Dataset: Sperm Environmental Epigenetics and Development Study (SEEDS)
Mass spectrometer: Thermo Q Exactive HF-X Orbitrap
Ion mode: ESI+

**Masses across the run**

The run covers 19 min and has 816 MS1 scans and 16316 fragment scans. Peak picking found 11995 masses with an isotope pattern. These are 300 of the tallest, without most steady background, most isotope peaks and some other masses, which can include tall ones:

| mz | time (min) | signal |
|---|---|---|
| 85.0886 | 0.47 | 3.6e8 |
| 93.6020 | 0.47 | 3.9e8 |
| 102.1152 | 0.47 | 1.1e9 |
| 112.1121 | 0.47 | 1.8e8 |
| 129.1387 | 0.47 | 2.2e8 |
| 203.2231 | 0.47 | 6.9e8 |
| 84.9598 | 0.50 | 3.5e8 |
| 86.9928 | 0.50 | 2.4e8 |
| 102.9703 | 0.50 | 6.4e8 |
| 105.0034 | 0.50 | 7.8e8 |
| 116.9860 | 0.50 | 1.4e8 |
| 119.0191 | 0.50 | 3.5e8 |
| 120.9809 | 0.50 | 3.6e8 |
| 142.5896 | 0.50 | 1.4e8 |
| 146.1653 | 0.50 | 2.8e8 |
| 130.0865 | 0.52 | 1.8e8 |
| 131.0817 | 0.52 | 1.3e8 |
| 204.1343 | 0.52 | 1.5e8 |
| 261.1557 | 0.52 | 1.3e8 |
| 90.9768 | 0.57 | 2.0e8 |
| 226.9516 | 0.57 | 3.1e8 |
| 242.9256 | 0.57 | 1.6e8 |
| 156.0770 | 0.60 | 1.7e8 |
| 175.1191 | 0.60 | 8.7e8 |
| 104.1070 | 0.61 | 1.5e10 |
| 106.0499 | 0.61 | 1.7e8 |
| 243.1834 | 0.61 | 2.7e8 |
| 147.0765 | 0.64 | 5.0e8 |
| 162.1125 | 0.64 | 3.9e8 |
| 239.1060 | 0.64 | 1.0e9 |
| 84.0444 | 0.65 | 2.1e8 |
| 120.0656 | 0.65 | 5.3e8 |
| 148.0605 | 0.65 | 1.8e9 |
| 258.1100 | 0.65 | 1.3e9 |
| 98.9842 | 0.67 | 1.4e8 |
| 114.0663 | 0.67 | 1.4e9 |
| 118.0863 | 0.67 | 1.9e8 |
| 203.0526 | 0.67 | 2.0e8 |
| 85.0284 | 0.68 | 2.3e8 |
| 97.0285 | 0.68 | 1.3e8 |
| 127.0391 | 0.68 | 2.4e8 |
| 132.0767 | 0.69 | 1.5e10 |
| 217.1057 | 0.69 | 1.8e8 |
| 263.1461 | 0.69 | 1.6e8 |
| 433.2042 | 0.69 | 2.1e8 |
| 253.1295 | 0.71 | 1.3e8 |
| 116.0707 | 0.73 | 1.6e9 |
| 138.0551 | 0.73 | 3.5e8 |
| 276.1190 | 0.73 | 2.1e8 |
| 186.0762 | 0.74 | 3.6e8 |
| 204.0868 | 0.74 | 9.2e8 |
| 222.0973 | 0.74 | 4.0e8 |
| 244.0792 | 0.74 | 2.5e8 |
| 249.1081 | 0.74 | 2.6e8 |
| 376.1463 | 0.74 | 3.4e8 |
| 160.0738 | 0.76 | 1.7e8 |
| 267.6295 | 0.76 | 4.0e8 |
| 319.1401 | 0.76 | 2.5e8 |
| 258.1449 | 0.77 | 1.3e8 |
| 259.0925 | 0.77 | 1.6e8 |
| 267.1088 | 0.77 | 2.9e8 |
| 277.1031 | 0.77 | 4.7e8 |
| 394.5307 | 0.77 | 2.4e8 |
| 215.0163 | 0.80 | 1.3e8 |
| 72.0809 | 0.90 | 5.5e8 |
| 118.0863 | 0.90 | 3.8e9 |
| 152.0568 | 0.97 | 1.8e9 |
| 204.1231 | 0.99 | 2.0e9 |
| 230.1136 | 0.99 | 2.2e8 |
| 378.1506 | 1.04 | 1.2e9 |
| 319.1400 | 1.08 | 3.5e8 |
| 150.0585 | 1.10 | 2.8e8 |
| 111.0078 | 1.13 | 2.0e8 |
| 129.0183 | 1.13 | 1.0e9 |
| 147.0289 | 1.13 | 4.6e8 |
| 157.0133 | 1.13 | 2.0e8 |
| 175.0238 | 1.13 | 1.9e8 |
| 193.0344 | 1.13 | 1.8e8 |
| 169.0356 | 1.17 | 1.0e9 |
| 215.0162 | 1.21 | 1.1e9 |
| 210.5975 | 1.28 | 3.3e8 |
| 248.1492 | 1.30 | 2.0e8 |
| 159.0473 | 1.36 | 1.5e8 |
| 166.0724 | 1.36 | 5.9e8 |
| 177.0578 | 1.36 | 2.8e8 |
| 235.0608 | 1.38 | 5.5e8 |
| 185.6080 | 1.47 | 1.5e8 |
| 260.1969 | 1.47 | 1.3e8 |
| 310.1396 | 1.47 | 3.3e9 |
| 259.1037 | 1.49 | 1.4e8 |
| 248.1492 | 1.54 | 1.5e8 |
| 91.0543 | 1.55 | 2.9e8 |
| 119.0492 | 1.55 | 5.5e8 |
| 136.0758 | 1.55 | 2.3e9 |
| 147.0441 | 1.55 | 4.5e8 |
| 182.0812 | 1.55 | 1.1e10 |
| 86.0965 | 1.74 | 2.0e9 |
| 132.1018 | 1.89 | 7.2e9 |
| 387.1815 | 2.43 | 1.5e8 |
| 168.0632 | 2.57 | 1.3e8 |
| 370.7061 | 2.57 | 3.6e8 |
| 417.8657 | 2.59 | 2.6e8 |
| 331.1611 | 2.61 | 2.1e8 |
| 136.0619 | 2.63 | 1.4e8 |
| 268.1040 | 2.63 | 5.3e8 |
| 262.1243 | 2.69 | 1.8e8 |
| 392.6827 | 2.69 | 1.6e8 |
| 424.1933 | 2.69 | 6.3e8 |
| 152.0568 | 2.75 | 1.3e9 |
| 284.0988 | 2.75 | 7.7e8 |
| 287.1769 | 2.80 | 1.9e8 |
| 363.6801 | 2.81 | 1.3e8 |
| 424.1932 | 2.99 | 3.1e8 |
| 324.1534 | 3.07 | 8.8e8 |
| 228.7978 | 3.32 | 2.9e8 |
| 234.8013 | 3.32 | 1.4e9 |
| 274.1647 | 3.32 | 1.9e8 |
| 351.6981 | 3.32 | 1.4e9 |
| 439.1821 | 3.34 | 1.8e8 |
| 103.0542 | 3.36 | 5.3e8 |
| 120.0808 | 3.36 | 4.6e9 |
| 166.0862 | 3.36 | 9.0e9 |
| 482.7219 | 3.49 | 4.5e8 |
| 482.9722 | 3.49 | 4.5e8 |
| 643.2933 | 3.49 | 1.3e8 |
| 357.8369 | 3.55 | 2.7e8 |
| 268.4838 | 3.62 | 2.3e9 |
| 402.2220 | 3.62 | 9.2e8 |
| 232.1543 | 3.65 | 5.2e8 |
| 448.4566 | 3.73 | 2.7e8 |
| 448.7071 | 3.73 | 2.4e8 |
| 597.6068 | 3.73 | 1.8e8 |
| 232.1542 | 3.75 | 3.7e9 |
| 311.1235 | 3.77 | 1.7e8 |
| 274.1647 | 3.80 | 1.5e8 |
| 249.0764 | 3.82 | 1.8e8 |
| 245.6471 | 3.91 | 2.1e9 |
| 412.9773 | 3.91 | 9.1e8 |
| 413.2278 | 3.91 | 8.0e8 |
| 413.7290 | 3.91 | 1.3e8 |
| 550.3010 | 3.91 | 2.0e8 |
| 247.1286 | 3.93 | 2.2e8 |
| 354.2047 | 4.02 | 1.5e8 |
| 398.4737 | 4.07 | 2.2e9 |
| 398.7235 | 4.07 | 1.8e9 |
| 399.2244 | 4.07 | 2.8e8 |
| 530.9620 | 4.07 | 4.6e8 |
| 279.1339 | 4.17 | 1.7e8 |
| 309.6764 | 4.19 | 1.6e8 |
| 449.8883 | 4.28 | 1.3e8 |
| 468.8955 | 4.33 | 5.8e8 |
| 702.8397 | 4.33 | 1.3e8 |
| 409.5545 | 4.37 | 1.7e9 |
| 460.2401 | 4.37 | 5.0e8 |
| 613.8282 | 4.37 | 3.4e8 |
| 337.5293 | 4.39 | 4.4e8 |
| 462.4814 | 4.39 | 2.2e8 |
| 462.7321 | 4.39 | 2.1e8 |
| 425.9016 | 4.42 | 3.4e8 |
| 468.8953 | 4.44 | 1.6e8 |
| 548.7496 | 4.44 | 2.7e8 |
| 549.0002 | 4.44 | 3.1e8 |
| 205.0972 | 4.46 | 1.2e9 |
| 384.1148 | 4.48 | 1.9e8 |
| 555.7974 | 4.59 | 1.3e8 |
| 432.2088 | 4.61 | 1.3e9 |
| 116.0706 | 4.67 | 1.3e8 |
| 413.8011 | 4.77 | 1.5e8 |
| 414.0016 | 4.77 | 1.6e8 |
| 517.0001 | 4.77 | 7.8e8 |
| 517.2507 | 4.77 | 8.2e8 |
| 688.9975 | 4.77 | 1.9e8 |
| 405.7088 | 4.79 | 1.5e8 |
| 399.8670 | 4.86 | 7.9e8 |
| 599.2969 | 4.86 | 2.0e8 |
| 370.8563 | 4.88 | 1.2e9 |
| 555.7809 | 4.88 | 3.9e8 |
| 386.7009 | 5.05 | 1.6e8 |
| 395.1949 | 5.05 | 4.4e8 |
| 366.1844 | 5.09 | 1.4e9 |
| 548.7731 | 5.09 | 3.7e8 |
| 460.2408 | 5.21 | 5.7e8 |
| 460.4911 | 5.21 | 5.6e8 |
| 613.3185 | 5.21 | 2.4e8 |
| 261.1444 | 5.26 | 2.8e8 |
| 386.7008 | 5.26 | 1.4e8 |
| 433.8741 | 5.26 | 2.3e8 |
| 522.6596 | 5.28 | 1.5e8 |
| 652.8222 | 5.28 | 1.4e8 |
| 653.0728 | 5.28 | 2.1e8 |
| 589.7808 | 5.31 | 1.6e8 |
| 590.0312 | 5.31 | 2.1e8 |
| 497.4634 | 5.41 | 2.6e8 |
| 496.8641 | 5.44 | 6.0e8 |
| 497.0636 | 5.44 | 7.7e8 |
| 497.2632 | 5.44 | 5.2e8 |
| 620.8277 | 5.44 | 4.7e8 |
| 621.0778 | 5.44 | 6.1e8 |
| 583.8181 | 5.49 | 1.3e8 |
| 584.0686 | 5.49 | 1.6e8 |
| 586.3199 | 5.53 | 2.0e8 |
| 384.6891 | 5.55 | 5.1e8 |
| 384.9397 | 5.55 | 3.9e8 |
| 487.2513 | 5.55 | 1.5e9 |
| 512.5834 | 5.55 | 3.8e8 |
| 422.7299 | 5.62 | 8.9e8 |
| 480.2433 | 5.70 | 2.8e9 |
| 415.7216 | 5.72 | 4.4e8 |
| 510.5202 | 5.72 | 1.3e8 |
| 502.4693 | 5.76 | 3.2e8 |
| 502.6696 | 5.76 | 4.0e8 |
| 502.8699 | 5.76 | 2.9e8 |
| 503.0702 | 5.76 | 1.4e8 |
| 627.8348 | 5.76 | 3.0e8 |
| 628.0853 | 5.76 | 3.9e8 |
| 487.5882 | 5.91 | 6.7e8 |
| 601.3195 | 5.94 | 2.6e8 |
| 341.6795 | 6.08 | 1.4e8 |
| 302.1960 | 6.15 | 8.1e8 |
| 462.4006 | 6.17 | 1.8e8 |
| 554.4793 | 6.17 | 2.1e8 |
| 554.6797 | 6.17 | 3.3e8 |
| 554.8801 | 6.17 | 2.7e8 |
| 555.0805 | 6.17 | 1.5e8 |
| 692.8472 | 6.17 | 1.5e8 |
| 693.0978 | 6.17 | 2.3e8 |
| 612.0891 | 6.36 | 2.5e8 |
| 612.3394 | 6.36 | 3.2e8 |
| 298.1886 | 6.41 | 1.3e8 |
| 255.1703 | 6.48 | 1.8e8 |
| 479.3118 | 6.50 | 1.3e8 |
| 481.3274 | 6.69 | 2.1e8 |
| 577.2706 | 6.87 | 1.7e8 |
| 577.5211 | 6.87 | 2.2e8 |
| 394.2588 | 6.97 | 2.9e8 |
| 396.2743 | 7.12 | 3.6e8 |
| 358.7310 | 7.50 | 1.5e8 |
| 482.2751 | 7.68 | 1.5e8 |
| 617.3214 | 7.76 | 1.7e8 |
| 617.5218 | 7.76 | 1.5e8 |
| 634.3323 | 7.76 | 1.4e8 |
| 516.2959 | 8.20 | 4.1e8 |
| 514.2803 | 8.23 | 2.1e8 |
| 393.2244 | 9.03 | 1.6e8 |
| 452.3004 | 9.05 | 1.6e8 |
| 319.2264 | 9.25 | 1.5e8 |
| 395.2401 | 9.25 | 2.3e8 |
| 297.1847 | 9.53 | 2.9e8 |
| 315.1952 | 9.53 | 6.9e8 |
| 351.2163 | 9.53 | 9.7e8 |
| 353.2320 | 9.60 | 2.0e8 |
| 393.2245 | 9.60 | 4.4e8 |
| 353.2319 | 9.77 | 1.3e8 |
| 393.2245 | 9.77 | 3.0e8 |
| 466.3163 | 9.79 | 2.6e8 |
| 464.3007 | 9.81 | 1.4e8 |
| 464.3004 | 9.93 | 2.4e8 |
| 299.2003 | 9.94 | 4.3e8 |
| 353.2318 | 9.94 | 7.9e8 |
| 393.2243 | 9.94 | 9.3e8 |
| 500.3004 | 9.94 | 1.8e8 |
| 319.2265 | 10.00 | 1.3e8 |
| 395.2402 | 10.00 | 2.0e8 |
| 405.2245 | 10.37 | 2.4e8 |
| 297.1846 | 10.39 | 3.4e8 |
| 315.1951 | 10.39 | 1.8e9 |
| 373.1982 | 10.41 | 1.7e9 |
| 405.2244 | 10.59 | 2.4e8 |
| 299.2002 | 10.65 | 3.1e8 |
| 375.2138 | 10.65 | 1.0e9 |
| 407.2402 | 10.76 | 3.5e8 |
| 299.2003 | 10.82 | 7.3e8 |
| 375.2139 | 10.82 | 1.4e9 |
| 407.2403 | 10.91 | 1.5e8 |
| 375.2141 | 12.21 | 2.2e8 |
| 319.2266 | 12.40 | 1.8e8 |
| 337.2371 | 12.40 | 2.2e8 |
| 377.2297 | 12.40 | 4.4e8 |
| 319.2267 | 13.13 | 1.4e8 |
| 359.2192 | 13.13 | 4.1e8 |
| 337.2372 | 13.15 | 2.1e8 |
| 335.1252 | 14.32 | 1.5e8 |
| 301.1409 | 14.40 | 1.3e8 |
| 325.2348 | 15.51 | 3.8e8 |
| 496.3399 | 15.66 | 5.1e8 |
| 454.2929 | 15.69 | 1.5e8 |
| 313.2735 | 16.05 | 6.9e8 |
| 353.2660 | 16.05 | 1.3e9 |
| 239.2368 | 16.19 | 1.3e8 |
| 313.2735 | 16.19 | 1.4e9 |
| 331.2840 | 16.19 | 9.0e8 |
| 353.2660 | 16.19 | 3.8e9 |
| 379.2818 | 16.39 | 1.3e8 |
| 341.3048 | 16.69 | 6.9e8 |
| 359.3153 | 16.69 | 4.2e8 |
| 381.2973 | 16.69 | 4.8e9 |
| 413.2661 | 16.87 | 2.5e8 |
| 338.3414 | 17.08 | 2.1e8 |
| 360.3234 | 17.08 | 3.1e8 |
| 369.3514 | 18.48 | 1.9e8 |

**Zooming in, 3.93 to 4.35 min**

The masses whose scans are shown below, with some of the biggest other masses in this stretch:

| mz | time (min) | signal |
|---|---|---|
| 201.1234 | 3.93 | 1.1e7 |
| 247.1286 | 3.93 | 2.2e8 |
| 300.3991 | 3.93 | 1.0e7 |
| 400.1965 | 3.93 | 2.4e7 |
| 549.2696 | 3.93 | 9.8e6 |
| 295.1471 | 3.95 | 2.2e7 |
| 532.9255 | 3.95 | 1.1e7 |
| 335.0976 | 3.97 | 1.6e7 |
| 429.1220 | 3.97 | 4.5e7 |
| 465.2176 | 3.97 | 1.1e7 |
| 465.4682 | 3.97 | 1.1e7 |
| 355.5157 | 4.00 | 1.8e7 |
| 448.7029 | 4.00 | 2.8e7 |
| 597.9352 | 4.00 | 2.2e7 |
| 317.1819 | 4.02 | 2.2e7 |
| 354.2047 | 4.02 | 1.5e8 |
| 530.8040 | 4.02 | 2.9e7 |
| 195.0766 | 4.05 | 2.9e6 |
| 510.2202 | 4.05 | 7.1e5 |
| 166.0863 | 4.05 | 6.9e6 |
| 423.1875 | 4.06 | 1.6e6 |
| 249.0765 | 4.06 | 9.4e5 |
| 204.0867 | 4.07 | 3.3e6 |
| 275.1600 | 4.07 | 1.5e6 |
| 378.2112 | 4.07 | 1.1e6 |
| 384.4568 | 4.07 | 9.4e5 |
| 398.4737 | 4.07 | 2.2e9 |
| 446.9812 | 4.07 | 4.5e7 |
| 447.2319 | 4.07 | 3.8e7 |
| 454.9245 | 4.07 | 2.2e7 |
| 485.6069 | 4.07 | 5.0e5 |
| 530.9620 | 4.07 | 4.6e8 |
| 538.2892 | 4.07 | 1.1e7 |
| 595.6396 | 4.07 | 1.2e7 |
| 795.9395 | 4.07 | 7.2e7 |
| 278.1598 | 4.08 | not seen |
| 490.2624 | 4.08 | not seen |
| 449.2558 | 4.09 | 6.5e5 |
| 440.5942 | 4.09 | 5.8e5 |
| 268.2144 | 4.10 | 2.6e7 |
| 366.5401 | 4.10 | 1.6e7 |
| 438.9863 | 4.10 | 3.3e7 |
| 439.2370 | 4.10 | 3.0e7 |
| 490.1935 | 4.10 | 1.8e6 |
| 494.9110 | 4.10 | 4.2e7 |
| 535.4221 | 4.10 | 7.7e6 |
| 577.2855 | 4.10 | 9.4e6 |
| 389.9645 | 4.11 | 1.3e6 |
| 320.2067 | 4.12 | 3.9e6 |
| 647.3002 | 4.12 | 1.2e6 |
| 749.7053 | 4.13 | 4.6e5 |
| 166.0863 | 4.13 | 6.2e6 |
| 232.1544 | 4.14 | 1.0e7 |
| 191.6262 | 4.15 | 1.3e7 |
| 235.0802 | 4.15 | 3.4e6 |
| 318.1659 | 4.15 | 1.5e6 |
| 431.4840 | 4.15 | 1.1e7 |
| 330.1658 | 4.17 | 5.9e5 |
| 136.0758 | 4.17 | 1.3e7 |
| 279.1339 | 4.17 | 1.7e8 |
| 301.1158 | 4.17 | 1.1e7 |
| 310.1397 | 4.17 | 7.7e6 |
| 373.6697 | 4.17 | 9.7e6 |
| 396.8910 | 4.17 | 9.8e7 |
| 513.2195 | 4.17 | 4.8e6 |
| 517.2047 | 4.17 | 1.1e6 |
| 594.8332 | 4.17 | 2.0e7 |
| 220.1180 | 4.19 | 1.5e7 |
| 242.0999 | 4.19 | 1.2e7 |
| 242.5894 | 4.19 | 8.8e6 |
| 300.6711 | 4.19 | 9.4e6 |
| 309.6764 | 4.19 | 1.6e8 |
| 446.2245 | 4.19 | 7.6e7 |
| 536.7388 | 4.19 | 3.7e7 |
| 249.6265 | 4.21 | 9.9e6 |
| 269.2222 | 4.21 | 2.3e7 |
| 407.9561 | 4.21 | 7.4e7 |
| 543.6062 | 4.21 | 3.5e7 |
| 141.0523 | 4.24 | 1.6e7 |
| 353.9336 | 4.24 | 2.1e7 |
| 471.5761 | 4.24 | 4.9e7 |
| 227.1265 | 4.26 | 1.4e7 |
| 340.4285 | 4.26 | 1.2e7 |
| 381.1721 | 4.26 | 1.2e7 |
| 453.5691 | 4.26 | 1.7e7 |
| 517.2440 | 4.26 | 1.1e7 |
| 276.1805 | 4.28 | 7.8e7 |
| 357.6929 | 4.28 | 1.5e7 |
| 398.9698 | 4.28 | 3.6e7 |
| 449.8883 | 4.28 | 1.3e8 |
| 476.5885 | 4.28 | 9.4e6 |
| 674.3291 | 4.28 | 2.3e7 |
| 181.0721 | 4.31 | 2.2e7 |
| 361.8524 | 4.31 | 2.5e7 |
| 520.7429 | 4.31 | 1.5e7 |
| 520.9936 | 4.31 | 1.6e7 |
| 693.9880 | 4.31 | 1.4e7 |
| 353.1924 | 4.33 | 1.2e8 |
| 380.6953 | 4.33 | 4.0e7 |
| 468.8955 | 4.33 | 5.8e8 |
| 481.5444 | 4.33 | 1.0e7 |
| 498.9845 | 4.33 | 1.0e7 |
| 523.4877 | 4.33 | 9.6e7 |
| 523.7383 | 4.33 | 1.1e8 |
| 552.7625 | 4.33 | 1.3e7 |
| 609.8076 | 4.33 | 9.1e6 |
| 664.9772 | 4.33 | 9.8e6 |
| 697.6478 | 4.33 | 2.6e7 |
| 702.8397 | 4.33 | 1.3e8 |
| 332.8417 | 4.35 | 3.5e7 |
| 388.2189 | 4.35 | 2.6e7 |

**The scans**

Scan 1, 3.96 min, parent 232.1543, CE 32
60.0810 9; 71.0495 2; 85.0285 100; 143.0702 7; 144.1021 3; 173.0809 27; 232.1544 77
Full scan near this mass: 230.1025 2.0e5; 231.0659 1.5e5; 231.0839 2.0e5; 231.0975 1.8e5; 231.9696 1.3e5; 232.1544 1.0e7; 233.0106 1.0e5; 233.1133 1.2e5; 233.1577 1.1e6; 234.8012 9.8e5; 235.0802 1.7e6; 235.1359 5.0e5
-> Lipid CAR 4:0 (C11H22NO4, [M]+), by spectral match. The spectrum gives chain length, not branching or attachment site.
Peak formulas, by exact mass:
- 232.1544: C11H22NO4+ precursor
- 173.0809: C8H13O4+
- 144.1021: C7H14NO2+
- 85.0285: C4H5O2+
- 71.0495: C4H7O+
- 60.0810: C3H10N+

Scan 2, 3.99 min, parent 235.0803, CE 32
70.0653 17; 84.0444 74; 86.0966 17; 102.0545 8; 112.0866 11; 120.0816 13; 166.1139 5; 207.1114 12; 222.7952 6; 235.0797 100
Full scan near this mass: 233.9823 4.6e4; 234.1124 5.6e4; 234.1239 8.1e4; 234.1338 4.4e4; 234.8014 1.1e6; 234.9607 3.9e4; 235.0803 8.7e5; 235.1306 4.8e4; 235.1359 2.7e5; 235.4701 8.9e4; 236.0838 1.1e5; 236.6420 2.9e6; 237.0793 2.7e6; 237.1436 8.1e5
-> Tentatively CN(C=O)c1c(N)n(C)c(=O)n(C)c1=O (C8H12N4O3, [M+Na]+). Likely class: Diazines. This ion alone may not settle the call. The spectrum may be mixed.
Peak formulas, by exact mass:
- 235.0797: C8H12N4NaO3+ precursor
- 112.0866: C5H10N3+
- 102.0545: C4H8NO2+
- 86.0966: C5H12N+
- 84.0444: C4H6NO+
- 70.0653: C4H8N+

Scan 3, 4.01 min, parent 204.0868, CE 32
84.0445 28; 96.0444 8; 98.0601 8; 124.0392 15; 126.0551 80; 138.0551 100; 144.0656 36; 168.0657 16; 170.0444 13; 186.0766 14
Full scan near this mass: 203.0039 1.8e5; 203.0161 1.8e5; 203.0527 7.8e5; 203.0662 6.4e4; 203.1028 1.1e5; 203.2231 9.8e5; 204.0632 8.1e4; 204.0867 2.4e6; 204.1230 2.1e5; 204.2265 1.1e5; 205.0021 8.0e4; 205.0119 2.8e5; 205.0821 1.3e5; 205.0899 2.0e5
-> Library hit: N-acetylglucosamine; C8H15NO6; [M+H-H2O]+; CC(O)=NC1C(O)OC(CO)C(O)C1O. The spectrum does not separate it from N-Acetyl-D-Mannosamine (CC(O)=NC(C=O)C(O)C(O)C(O)CO).
Peak formulas, by exact mass:
- 186.0766: C8H12NO4+
- 168.0657: C8H10NO3+
- 144.0656: C6H10NO3+
- 138.0551: C7H8NO2+
- 126.0551: C6H8NO2+
- 124.0392: C6H6NO2+
- 98.0601: C5H8NO+
- 96.0444: C5H6NO+
- 84.0445: C4H6NO+

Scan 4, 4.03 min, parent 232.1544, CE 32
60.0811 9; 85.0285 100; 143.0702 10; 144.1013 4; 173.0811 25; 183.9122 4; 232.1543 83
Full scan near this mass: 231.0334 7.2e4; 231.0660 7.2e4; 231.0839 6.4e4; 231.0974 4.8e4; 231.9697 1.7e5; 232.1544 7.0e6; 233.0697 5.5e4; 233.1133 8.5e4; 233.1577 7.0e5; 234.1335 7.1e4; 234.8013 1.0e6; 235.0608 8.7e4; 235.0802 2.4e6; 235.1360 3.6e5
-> CAR 4:0, C11H22NO4, [M]+ (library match). Branching and the place of the chain on the backbone are not determined.
Peak formulas, by exact mass:
- 232.1543: C11H22NO4+ precursor
- 173.0811: C8H13O4+
- 144.1013: C7H14NO2+
- 85.0285: C4H5O2+
- 60.0811: C3H10N+

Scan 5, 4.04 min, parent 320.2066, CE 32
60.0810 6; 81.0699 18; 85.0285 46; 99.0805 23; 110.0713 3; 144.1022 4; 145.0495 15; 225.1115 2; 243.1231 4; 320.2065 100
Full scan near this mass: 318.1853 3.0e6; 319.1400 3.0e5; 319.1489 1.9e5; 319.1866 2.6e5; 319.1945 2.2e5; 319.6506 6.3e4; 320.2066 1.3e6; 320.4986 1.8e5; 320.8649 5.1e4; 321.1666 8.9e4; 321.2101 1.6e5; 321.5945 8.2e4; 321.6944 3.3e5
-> [M+H]+ of CAR 8:0;O2, C15H29NO6 (rule-based lipid annotation).
Peak formulas, by exact mass:
- 320.2065: C15H30NO6+ precursor
- 243.1231: C12H19O5+
- 225.1115: C12H17O4+
- 145.0495: C6H9O4+
- 144.1022: C7H14NO2+
- 99.0805: C6H11O+
- 85.0285: C4H5O2+
- 81.0699: C6H9+
- 60.0810: C3H10N+

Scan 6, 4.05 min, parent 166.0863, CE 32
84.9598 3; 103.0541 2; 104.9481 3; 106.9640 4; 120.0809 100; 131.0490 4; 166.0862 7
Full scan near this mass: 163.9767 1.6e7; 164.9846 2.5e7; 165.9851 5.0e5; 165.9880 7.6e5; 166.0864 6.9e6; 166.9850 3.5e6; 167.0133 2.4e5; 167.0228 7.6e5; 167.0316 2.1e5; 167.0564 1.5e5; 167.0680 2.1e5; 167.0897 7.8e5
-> Ion formula C9H12NO2+; adduct and structure open. May be an in-source fragment.
Peak formulas, by exact mass:
- 166.0862: C9H12NO2+ precursor
- 120.0809: C8H10N+

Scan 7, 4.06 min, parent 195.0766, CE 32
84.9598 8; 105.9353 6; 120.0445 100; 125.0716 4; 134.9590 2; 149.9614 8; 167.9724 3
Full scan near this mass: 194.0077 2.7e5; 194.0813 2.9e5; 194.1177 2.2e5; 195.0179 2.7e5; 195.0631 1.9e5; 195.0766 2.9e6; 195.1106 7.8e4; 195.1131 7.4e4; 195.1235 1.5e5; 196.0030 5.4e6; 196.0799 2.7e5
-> [M+H]+ of C9H10N2O3, probably 4-Aminohippuric acid, Nc1ccc(C(=O)NCC(=O)O)cc1.
Peak formulas, by exact mass:
- 120.0445: C7H6NO+ (piece *C(=O)c1ccc(N)cc1)
Candidates for C9H10N2O3 [M+H]+, with the chance of each:
- 4-Aminohippuric acid, Nc1ccc(C(=O)NCC(=O)O)cc1: 71%
- something else: 29%

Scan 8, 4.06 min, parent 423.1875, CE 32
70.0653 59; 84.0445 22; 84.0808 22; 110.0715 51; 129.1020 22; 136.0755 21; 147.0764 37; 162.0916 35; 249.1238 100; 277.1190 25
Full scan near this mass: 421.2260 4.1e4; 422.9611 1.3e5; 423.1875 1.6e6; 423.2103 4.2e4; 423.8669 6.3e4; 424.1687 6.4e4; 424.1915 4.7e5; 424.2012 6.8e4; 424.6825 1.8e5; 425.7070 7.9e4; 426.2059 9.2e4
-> Likely formula C19H26N4O7 ([M+H]+, ion C19H27N4O7+).
Peak formulas, by exact mass:
- 277.1190: C14H17N2O4+
- 249.1238: C13H17N2O3+
- 162.0916: C10H12NO+
- 147.0764: C5H11N2O3+
- 136.0755: C8H10NO+
- 129.1020: C6H13N2O+
- 110.0715: C5H8N3+
- 84.0808: C5H10N+
- 84.0445: C4H6NO+
- 70.0653: C4H8N+

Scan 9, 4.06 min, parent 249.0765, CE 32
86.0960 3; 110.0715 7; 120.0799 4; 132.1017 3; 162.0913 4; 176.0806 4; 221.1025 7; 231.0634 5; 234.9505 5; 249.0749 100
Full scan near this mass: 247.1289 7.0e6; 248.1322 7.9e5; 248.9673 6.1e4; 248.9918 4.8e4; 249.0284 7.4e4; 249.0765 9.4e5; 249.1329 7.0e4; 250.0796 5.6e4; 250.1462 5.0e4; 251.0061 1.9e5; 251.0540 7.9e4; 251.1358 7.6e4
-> Fragments with one fitting formula: 132.1017 C6H14NO2+, 110.0715 C5H8N3+.

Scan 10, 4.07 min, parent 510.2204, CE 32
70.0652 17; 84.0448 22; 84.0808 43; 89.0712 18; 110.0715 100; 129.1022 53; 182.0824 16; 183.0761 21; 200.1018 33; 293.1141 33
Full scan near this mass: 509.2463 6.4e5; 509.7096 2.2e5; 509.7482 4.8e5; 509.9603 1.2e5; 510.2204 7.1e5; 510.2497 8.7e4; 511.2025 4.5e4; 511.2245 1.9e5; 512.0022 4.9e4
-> Fragments with one fitting formula: 129.1022 C6H13N2O+, 110.0715 C5H8N3+, 89.0712 C3H9N2O+, 84.0808 C5H10N+, 84.0448 C4H6NO+, 70.0652 C4H8N+. The spectrum may be mixed.

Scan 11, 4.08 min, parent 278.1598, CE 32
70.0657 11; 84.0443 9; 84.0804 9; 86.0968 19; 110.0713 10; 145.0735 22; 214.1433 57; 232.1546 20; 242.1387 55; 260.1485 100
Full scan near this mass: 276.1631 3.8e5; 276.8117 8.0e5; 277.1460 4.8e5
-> Likely formula C12H23NO6 ([M+H]+, ion C12H24NO6+).
Peak formulas, by exact mass:
- 260.1485: C12H22NO5+
- 242.1387: C12H20NO4+
- 232.1546: C11H22NO4+
- 214.1433: C11H20NO3+
- 86.0968: C5H12N+
- 84.0804: C5H10N+
- 84.0443: C4H6NO+
- 70.0657: C4H8N+

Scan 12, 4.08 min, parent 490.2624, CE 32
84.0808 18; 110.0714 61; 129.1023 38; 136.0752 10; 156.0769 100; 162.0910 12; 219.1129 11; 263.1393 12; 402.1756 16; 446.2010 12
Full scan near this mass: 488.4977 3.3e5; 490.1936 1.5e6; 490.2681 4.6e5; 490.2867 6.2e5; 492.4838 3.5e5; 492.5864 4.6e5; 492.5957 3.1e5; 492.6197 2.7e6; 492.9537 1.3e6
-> Likely formula C19H35N7O8 ([M+H]+, ion C19H36N7O8+). A better scan would help confirm this.
Peak formulas, by exact mass:
- 446.2010: C16H28N7O8+
- 402.1756: C16H26N4O8+•
- 263.1393: C14H19N2O3+
- 219.1129: C12H15N2O2+
- 162.0910: C10H12NO+
- 156.0769: C6H10N3O2+
- 136.0752: C8H10NO+
- 129.1023: C6H13N2O+
- 110.0714: C5H8N3+
- 84.0808: C5H10N+

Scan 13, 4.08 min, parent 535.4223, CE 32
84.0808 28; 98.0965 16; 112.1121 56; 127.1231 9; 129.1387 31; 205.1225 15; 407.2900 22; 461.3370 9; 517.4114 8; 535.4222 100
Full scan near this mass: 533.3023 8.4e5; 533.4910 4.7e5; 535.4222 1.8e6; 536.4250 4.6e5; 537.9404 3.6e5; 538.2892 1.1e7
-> Best ion formula, uncertain: C30H55N4O4+.
Peak formulas, by exact mass:
- 535.4222: C30H55N4O4+ precursor
- 517.4114: C30H53N4O3+
- 461.3370: C27H45N2O4+
- 407.2900: C23H39N2O4+
- 205.1225: C13H17O2+
- 129.1387: C7H17N2+
- 127.1231: C7H15N2+
- 112.1121: C7H14N+
- 98.0965: C6H12N+
- 84.0808: C5H10N+

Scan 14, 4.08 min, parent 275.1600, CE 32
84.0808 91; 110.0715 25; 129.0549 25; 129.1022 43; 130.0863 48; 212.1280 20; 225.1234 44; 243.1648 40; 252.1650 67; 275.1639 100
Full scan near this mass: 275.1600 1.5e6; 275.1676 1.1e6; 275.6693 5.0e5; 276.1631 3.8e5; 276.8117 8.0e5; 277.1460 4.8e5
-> Losses from the precursor: C6H10O4 to 129.1022. Fragments with one fitting formula: 130.0863 C6H12NO2+, 129.1022 C6H13N2O+, 129.0549 C6H9O3+, 110.0715 C5H8N3+, 84.0808 C5H10N+. The spectrum may be mixed.

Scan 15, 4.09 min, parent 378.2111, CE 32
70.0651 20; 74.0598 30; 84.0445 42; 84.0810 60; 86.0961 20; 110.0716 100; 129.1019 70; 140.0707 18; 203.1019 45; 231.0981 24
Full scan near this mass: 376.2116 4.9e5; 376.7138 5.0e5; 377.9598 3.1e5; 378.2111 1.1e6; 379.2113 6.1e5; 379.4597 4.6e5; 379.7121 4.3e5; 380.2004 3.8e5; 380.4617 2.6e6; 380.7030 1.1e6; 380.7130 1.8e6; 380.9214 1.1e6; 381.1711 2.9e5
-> Fragments with one fitting formula: 140.0707 C7H10NO2+, 110.0716 C5H8N3+, 86.0961 C5H12N+, 84.0810 C5H10N+, 84.0445 C4H6NO+, 74.0598 C3H8NO+, 70.0651 C4H8N+.

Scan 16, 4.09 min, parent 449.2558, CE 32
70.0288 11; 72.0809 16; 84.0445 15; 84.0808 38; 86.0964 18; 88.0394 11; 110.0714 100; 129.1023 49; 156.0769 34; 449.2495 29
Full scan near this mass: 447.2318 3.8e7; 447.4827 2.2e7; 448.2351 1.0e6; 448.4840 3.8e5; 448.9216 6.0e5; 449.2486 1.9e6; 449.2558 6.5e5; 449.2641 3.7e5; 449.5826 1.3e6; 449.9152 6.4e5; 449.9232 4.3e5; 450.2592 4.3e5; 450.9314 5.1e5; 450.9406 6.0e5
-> Fragments with one fitting formula: 156.0769 C6H10N3O2+, 129.1023 C6H13N2O+, 110.0714 C5H8N3+, 88.0394 C3H6NO2+, 86.0964 C5H12N+, 84.0808 C5H10N+, 84.0445 C4H6NO+, 72.0809 C4H10N+, 70.0288 C3H4NO+. The spectrum may be mixed.

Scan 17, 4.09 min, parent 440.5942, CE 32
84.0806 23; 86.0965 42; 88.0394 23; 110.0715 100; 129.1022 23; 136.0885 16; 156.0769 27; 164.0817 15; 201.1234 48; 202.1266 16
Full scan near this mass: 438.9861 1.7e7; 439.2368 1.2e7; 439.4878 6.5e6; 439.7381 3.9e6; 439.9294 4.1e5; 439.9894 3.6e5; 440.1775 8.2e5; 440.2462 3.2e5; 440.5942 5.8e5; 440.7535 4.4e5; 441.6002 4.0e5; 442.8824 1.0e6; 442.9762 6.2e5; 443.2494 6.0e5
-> Fragments with one fitting formula: 156.0769 C6H10N3O2+, 129.1022 C6H13N2O+, 110.0715 C5H8N3+, 88.0394 C3H6NO2+, 86.0965 C5H12N+, 84.0806 C5H10N+. The spectrum may be mixed.

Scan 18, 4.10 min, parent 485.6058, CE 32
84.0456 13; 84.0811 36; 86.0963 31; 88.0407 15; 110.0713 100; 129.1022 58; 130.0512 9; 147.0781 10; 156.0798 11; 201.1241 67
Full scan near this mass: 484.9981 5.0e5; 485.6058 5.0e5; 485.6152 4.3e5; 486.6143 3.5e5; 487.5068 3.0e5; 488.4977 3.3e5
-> Fragments with one fitting formula: 129.1022 C6H13N2O+, 110.0713 C5H8N3+, 86.0963 C5H12N+, 84.0811 C5H10N+. The spectrum may be mixed.

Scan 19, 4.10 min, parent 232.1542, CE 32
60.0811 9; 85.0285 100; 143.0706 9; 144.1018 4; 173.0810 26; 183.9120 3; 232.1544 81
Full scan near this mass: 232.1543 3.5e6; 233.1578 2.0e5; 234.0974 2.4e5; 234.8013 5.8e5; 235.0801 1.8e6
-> CAR 4:0, C11H22NO4, [M]+ (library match). Branching and the place of the chain on the backbone are not determined.
Peak formulas, by exact mass:
- 232.1544: C11H22NO4+ precursor
- 173.0810: C8H13O4+
- 144.1018: C7H14NO2+
- 85.0285: C4H5O2+
- 60.0811: C3H10N+

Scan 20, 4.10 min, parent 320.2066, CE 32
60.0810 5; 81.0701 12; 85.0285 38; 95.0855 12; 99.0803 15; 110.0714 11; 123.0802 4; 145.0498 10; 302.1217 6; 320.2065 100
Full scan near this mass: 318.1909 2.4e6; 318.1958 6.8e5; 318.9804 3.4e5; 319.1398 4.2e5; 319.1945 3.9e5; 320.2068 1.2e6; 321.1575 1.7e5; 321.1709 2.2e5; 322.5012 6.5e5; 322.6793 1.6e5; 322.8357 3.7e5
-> Fragments are those of a acylcarnitine. Mass fits CAR 8:0;O2, C15H29NO6, as [M+H]+.
Peak formulas, by exact mass:
- 320.2065: C15H30NO6+ precursor
- 145.0498: C6H9O4+
- 123.0802: C8H11O+
- 99.0803: C6H11O+
- 95.0855: C7H11+
- 85.0285: C4H5O2+
- 81.0701: C6H9+
- 60.0810: C3H10N+

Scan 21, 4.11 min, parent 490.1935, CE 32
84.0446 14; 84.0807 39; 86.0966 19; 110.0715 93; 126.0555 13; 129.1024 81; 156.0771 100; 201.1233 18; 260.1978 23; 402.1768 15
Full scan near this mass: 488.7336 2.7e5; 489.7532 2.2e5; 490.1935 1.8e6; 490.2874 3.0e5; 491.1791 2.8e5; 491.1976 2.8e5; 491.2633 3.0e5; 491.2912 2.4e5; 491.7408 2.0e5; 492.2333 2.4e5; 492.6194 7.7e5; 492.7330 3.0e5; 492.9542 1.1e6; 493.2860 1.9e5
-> Likely formula C22H27N5O8 ([M+H]+, ion C22H28N5O8+).
Peak formulas, by exact mass:
- 402.1768: C19H24N5O5+
- 201.1233: C9H17N2O3+
- 156.0771: C6H10N3O2+
- 129.1024: C6H13N2O+
- 126.0555: C6H8NO2+
- 110.0715: C5H8N3+
- 86.0966: C5H12N+
- 84.0807: C5H10N+
- 84.0446: C4H6NO+
Candidates for C22H27N5O8 [M+H]+, with the chance of each:
- CC(=O)NC(CCC(=O)O)C(=O)NC(Cc1ccc(O)cc1)C(=O)NC(Cc1cnc[nH]1)C(=O)O (in silico): 11%
- something else: 89%

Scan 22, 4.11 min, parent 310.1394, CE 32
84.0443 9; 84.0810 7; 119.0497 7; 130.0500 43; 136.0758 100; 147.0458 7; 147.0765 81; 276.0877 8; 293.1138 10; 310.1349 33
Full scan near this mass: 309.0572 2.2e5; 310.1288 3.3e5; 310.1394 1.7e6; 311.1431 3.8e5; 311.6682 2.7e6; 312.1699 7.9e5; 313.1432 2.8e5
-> Ion formula C14H20N3O5+; adduct and structure open.
Peak formulas, by exact mass:
- 293.1138: C14H17N2O5+
- 147.0765: C5H11N2O3+
- 136.0758: C8H10NO+
- 130.0500: C5H8NO3+
- 119.0497: C8H7O+
- 84.0810: C5H10N+
- 84.0443: C4H6NO+

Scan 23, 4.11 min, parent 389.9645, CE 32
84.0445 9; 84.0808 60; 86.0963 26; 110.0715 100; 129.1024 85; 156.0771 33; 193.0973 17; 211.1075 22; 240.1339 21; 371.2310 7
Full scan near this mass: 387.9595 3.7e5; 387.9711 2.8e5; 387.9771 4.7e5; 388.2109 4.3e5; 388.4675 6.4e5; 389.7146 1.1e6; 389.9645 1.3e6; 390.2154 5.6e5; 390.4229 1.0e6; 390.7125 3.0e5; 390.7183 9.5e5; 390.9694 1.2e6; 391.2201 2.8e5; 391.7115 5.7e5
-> Fragments with one fitting formula: 156.0771 C6H10N3O2+, 129.1024 C6H13N2O+, 110.0715 C5H8N3+, 86.0963 C5H12N+, 84.0808 C5H10N+, 84.0445 C4H6NO+. The spectrum may be mixed.

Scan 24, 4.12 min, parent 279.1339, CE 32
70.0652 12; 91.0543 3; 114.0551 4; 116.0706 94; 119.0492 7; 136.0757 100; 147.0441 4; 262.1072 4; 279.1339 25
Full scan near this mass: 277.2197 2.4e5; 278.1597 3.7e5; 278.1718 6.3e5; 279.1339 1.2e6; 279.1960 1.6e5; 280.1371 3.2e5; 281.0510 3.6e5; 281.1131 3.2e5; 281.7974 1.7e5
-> C14H18N2O4, seen as [M+H]+. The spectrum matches tyrosyl-proline, NC(Cc1ccc(O)cc1)C(=O)N1CCCC1C(=O)O (MSI level 2). Stereochemistry is not determined. Belongs to Carboxylic acids and derivatives.
Peak formulas, by exact mass:
- 279.1339: C14H19N2O4+ precursor
- 262.1072: C14H16NO4+
- 147.0441: C9H7O2+
- 136.0757: C8H10NO+ tyrosine immonium
- 119.0492: C8H7O+
- 116.0706: C5H10NO2+ (piece *N1CCCC1C(=O)O)
- 114.0551: C5H8NO2+ (piece *N1CCCC1C(=O)O)
- 91.0543: C7H7+ benzyl/tropylium
- 70.0652: C4H8N+ pyrrolinium (proline/pyrrolidine immonium)

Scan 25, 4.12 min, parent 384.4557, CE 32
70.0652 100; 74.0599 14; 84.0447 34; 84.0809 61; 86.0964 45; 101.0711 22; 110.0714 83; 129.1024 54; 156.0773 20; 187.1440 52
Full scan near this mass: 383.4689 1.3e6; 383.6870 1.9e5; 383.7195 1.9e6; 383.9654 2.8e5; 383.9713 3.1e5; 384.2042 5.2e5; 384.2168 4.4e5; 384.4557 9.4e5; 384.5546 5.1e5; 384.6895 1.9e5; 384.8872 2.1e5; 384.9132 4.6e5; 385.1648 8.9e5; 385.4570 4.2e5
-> Fragments with one fitting formula: 156.0773 C6H10N3O2+, 129.1024 C6H13N2O+, 110.0714 C5H8N3+, 101.0711 C4H9N2O+, 86.0964 C5H12N+, 84.0809 C5H10N+, 84.0447 C4H6NO+, 74.0599 C3H8NO+, 70.0652 C4H8N+. The spectrum may be mixed.

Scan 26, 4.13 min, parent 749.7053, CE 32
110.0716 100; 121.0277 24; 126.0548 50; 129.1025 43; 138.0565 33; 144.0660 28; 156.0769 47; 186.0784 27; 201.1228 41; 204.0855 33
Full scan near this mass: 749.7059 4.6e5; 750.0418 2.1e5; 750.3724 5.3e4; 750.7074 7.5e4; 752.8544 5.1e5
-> Fragments with one fitting formula: 156.0769 C6H10N3O2+, 144.0660 C6H10NO3+, 129.1025 C6H13N2O+, 126.0548 C6H8NO2+, 110.0716 C5H8N3+.

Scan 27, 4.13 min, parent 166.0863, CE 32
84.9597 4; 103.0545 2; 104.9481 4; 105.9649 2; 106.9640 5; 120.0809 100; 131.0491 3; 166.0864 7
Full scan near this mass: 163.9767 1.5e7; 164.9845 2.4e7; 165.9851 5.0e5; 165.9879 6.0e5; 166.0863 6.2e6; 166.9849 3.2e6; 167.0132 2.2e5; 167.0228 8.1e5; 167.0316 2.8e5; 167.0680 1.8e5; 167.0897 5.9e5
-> Ion formula C9H12NO2+; adduct and structure open. A better scan would help confirm this.
Peak formulas, by exact mass:
- 166.0864: C9H12NO2+ precursor
- 120.0809: C8H10N+

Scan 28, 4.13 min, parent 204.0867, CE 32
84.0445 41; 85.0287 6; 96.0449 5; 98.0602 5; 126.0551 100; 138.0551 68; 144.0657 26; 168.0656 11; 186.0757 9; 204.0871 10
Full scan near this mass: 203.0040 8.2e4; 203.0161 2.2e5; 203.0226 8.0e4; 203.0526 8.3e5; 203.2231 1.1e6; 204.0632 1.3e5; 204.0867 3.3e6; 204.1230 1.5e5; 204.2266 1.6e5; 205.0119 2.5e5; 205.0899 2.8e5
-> Ion formula C8H14NO5+; adduct and structure open. Likely class: Organooxygen compounds.
Peak formulas, by exact mass:
- 204.0871: C8H14NO5+ precursor
- 186.0757: C8H12NO4+
- 168.0656: C8H10NO3+
- 144.0657: C6H10NO3+
- 138.0551: C7H8NO2+
- 126.0551: C6H8NO2+
- 98.0602: C5H8NO+
- 96.0449: C5H6NO+
- 85.0287: C4H5O2+
- 84.0445: C4H6NO+

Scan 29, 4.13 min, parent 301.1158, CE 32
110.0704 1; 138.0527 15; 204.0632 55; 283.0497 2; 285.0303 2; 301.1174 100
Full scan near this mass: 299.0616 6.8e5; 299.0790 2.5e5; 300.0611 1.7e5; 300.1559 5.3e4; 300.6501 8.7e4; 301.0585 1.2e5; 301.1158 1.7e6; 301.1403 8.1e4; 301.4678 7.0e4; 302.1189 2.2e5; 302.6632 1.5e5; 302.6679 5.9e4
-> Appears at about the same time as scan 24, and the two masses fit one molecule, C14H18N2O4, as [M+H]+ there and [M+Na]+ here. So this ion is probably C14H18N2NaO4+.
Peak formulas, by exact mass:
- 301.1174: C14H18N2NaO4+ precursor
- 204.0632: C9H11NNaO3+
- 138.0527: C5H9NNaO2+
Candidates for C14H18N2O4 [M+Na]+, with the chance of each:
- tyrosyl-proline, NC(Cc1ccc(O)cc1)C(=O)N1CCCC1C(=O)O: 11%
- prolyltyrosine, O=C(O)C(Cc1ccc(O)cc1)NC(=O)C1CCCN1: 8%
- something else: 81%

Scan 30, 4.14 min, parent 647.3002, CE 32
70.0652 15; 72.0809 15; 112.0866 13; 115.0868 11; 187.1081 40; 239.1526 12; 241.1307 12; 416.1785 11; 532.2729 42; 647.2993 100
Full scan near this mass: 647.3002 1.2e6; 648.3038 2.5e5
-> Likely formula C25H42N8O12 ([M+H]+, ion C25H43N8O12+).
Peak formulas, by exact mass:
- 647.2993: C25H43N8O12+ precursor
- 532.2729: C21H38N7O9+
- 416.1785: C16H26N5O8+
- 239.1526: C13H21NO3+•
- 187.1081: C8H15N2O3+
- 115.0868: C5H11N2O+
- 112.0866: C5H10N3+
- 72.0809: C4H10N+
- 70.0652: C4H8N+
Candidates for C25H42N8O12 [M+H]+, with the chance of each:
- CC(C)C(NC(=O)C(N)CC(=O)O)C(=O)NC(CCCNC(=N)N)C(=O)NC(CCC(=O)O)C(=O)NC(CCC(=O)O)C(=O)O (in silico): 20%
- something else: 80%

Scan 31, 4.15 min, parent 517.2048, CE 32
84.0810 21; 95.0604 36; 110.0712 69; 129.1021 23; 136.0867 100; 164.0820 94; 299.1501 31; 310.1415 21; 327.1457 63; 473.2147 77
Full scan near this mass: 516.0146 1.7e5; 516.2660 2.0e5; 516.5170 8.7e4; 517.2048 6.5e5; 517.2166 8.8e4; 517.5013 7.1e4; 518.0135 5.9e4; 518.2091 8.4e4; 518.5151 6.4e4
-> Losses from the precursor: CO2 to 473.2147. Fragments with one fitting formula: 136.0867 C7H10N3+, 129.1021 C6H13N2O+, 110.0712 C5H8N3+, 95.0604 C5H7N2+, 84.0810 C5H10N+.

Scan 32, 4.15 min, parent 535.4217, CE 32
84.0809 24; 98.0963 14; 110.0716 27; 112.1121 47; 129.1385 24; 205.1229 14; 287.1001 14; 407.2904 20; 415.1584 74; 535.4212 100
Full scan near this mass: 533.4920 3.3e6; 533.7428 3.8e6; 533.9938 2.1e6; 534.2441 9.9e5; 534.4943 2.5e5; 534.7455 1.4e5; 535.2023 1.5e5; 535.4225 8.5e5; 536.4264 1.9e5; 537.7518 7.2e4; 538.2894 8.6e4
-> Best ion formula, uncertain: C30H55N4O4+.
Peak formulas, by exact mass:
- 535.4212: C30H55N4O4+ precursor
- 407.2904: C23H39N2O4+
- 205.1229: C13H17O2+
- 129.1385: C7H17N2+
- 112.1121: C7H14N+
- 110.0716: C5H8N3+
- 98.0963: C6H12N+
- 84.0809: C5H10N+

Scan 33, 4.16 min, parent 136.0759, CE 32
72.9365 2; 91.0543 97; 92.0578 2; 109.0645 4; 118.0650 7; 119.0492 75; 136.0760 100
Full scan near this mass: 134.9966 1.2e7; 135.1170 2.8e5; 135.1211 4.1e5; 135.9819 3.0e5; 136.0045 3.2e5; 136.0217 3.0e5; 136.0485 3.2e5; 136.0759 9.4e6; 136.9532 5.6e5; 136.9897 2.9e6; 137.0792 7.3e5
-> Ion formula C8H10NO+; adduct and structure open. May be an in-source fragment.
Peak formulas, by exact mass:
- 136.0760: C8H10NO+ precursor
- 119.0492: C8H7O+
- 118.0650: C8H8N+
- 109.0645: C7H9O+
- 91.0543: C7H7+

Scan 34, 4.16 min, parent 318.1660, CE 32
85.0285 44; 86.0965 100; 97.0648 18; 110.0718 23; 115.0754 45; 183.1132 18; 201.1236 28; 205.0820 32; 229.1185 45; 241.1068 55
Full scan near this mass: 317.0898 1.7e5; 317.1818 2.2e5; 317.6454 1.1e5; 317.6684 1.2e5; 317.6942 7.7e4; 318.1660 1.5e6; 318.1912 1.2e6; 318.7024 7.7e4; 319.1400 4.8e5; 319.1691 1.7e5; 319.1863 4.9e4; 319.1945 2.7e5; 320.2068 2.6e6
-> Likely formula C13H23N3O6 ([M+H]+, ion C13H24N3O6+). The spectrum may be mixed.
Peak formulas, by exact mass:
- 241.1068: C12H17O5+
- 229.1185: C10H17N2O4+
- 205.0820: C7H13N2O5+
- 201.1236: C9H17N2O3+
- 183.1132: C9H15N2O2+
- 115.0754: C6H11O2+
- 110.0718: C5H8N3+
- 97.0648: C6H9O+
- 86.0965: C5H12N+
- 85.0285: C4H5O2+

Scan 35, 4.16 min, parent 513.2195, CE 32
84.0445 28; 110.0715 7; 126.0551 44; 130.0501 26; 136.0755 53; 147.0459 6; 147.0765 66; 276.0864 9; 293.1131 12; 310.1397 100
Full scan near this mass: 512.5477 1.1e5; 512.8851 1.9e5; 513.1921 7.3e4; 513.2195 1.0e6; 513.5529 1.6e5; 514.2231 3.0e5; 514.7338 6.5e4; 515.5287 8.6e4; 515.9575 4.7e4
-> Best ion formula, uncertain: C22H33N4O10+.
Peak formulas, by exact mass:
- 310.1397: C14H20N3O5+
- 293.1131: C14H17N2O5+
- 276.0864: C14H14NO5+
- 147.0765: C5H11N2O3+
- 136.0755: C8H10NO+
- 130.0501: C5H8NO3+
- 126.0551: C6H8NO2+
- 110.0715: C5H8N3+
- 84.0445: C4H6NO+

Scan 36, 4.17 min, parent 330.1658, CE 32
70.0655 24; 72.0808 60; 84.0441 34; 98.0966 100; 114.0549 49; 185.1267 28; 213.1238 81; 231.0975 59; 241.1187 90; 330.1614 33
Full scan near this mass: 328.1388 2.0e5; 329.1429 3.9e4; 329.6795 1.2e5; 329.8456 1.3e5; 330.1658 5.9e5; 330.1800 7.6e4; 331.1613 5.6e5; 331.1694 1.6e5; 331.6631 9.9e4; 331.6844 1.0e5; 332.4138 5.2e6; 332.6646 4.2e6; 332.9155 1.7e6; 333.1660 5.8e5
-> Ion formula C14H24N3O6+; adduct and structure open. This ion alone may not settle the call.
Peak formulas, by exact mass:
- 241.1187: C11H17N2O4+
- 231.0975: C9H15N2O5+
- 213.1238: C10H17N2O3+
- 114.0549: C5H8NO2+
- 98.0966: C6H12N+
- 84.0441: C4H6NO+
- 72.0808: C4H10N+
- 70.0655: C4H8N+

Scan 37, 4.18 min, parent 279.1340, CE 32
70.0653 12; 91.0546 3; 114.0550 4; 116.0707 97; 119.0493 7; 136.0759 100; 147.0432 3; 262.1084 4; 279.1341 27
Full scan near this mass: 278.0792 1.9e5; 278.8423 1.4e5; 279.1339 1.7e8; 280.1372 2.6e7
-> Putatively tyrosyl-proline (C14H18N2O4, [M+H]+): NC(Cc1ccc(O)cc1)C(=O)N1CCCC1C(=O)O.
Peak formulas, by exact mass:
- 279.1341: C14H19N2O4+ precursor
- 262.1084: C14H16NO4+
- 147.0432: C9H7O2+
- 136.0759: C8H10NO+ tyrosine immonium
- 119.0493: C8H7O+
- 116.0707: C5H10NO2+ (piece *N1CCCC1C(=O)O)
- 114.0550: C5H8NO2+ (piece *N1CCCC1C(=O)O)
- 91.0546: C7H7+ benzyl/tropylium
- 70.0653: C4H8N+ pyrrolinium (proline/pyrrolidine immonium)

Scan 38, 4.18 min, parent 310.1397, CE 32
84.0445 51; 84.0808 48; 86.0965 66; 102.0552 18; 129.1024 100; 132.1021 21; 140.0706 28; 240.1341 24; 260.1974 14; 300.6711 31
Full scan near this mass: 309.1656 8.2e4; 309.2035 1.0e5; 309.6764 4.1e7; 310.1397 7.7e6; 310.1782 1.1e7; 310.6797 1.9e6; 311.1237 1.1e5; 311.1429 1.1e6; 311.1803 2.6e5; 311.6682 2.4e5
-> Likely formula C14H19N3O5 ([M+H]+, ion C14H20N3O5+).
Peak formulas, by exact mass:
- 240.1341: C11H18N3O3+
- 140.0706: C7H10NO2+
- 132.1021: C6H14NO2+
- 129.1024: C6H13N2O+
- 102.0552: C4H8NO2+
- 86.0965: C5H12N+
- 84.0808: C5H10N+
- 84.0445: C4H6NO+

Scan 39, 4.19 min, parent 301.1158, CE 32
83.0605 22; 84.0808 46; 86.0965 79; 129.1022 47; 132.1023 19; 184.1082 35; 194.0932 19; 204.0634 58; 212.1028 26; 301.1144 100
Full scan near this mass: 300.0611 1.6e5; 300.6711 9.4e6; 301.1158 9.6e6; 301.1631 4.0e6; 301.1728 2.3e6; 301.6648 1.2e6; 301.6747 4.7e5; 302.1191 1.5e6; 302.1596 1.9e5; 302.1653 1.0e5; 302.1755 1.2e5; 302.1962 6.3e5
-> Appears at about the same time as scan 24, and the two masses fit one molecule, C14H18N2O4, as [M+H]+ there and [M+Na]+ here. So this ion is probably C14H18N2NaO4+.
Peak formulas, by exact mass:
- 301.1144: C14H18N2NaO4+ precursor
- 204.0634: C9H11NNaO3+
- 194.0932: C12H13NNa+
- 132.1023: C6H14NO2+
- 129.1022: C6H13N2O+
- 86.0965: C5H12N+
- 84.0808: C5H10N+
- 83.0605: C4H7N2+
Candidates for C14H18N2O4 [M+Na]+, with the chance of each:
- prolyltyrosine, O=C(O)C(Cc1ccc(O)cc1)NC(=O)C1CCCN1: 18%
- tyrosyl-proline, NC(Cc1ccc(O)cc1)C(=O)N1CCCC1C(=O)O: 4%
- something else: 78%

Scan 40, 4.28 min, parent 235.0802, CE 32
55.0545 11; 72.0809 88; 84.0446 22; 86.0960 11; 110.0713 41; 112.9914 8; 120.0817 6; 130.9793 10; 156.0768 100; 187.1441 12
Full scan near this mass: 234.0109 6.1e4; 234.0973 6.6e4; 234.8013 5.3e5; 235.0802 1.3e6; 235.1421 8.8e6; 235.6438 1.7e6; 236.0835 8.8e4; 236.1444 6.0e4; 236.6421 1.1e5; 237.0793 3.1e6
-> Tentatively CN(C=O)c1c(N)n(C)c(=O)n(C)c1=O (C8H12N4O3, [M+Na]+). Likely class: Diazines. This ion alone may not settle the call. The spectrum may be mixed.
Peak formulas, by exact mass:
- 156.0768: C6H10N3O2+
- 110.0713: C5H8N3+
- 86.0960: C5H12N+
- 84.0446: C4H6NO+
- 72.0809: C4H10N+
- 55.0545: C4H7+

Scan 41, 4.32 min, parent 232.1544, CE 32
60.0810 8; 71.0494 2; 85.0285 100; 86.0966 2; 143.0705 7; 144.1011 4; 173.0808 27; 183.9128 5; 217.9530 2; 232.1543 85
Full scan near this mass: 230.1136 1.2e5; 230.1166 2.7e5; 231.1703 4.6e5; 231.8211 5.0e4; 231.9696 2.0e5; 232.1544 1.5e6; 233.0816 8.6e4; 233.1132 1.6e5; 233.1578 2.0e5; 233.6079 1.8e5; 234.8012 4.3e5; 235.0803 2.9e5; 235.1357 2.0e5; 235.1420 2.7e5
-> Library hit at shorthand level: CAR 4:0 | C11H22NO4 | [M]+.
Peak formulas, by exact mass:
- 232.1543: C11H22NO4+ precursor
- 173.0808: C8H13O4+
- 144.1011: C7H14NO2+
- 85.0285: C4H5O2+
- 71.0494: C4H7O+
- 60.0810: C3H10N+

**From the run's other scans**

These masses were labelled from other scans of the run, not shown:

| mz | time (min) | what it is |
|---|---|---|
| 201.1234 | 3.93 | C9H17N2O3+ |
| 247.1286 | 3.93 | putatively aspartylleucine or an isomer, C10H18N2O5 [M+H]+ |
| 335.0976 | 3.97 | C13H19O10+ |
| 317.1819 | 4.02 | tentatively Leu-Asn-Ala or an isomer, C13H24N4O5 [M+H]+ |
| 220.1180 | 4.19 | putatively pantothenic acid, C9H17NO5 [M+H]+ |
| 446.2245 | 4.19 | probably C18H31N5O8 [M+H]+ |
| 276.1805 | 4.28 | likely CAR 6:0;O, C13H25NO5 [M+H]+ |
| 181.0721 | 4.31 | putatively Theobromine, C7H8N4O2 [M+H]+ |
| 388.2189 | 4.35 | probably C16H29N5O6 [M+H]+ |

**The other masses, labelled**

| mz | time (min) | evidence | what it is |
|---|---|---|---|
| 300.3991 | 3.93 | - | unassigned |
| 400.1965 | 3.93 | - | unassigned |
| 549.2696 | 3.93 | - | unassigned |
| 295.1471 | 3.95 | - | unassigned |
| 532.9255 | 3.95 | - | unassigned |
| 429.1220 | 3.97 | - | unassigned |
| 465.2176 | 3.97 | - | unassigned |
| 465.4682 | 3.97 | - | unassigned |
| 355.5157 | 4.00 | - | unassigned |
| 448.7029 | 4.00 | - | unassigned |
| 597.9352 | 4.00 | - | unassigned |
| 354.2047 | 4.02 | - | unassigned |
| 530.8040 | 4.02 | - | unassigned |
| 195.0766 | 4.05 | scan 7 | likely 4-Aminohippuric acid, C9H10N2O3 [M+H]+ |
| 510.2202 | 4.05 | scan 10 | unassigned |
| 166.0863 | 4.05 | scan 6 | C9H12NO2+ |
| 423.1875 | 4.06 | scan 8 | probably C19H26N4O7 [M+H]+ |
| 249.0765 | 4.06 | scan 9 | unassigned |
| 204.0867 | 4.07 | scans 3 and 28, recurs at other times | putatively N-acetylglucosamine or an isomer, C8H15NO6 [M+H-H2O]+ (perhaps background, or a peak's tail) |
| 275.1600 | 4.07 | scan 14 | unassigned |
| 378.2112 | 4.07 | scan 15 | unassigned |
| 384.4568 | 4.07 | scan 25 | unassigned |
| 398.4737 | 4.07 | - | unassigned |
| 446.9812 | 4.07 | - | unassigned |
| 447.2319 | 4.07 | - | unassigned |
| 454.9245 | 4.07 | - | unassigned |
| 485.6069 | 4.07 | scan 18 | unassigned |
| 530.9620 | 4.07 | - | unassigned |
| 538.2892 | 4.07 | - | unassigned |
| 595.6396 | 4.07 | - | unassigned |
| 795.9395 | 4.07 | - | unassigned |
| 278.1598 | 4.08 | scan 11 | probably C12H23NO6 [M+H]+ (not in the survey scan, so doubtful) |
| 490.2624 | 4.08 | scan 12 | probably C19H35N7O8 [M+H]+ (not in the survey scan, so doubtful) |
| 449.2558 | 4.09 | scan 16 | unassigned |
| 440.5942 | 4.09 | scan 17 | unassigned |
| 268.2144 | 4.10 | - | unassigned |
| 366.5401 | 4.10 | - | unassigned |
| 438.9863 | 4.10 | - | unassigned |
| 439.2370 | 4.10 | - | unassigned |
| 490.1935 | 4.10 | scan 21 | probably C22H27N5O8 [M+H]+ |
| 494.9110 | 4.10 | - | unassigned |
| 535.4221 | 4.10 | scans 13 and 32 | tentatively C30H55N4O4+ |
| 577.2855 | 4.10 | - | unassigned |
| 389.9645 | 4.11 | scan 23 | unassigned |
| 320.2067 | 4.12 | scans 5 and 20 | CAR 8:0;O2, C15H29NO6 [M+H]+ |
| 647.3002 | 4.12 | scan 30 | probably C25H42N8O12 [M+H]+ |
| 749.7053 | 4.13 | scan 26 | unassigned |
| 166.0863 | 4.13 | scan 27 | probably C9H12NO2+ |
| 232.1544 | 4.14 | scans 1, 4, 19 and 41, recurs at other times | putatively CAR 4:0, C11H22NO4 [M]+ (perhaps background, or a peak's tail) |
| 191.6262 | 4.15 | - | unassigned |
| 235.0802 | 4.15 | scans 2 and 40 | tentatively CN(C=O)c1c(N)n(C)c(=O)n(C)c1=O, C8H12N4O3 [M+Na]+ (the spectrum may be mixed) |
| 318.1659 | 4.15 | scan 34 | probably C13H23N3O6 [M+H]+ (the spectrum may be mixed) |
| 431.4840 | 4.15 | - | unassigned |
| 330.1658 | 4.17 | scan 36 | probably C14H24N3O6+ |
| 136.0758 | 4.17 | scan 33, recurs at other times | C8H10NO+ (perhaps background, or a peak's tail) |
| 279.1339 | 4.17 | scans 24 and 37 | putatively tyrosyl-proline, C14H18N2O4 [M+H]+ |
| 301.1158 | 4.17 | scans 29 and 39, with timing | probably [M+Na]+ of the molecule that gives 279.1339 (putatively tyrosyl-proline) |
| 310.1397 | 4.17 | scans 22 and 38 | probably C14H19N3O5 [M+H]+ |
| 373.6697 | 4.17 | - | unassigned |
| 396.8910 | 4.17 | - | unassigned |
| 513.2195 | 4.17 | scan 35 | tentatively C22H33N4O10+ |
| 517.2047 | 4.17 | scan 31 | unassigned |
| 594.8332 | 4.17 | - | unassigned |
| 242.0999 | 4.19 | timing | probably [M+Na]+ of the molecule that gives 220.1180 (putatively pantothenic acid) |
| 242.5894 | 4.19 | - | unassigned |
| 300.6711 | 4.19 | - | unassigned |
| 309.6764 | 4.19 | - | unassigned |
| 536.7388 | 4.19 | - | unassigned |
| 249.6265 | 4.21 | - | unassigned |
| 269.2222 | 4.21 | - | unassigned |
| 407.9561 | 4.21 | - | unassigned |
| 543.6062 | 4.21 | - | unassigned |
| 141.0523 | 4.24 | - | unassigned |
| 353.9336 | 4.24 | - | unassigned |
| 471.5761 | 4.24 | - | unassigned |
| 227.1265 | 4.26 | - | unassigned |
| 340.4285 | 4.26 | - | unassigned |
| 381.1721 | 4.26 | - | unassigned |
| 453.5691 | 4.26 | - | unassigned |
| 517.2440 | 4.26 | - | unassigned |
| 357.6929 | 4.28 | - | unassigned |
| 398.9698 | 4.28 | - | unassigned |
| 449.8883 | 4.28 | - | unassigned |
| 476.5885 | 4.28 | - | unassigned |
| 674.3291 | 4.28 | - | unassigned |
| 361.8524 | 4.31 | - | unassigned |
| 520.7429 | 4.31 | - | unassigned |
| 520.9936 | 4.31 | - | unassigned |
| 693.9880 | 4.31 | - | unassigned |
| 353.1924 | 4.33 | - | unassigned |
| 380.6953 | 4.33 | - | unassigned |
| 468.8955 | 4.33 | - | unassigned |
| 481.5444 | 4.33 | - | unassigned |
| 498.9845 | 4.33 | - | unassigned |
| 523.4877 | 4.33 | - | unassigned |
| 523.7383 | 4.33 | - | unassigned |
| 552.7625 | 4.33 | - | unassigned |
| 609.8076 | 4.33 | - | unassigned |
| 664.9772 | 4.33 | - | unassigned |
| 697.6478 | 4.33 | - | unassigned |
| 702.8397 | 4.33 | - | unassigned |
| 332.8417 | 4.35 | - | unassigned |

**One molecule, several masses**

- At 4.17 min, 2 masses probably come from one molecule, putatively tyrosyl-proline (C14H18N2O4): 279.1339 [M+H]+ and 301.1158 [M+Na]+.
- At 4.19 min, 2 masses probably come from one molecule, putatively pantothenic acid (C9H17NO5): 220.1180 [M+H]+ and 242.0999 [M+Na]+.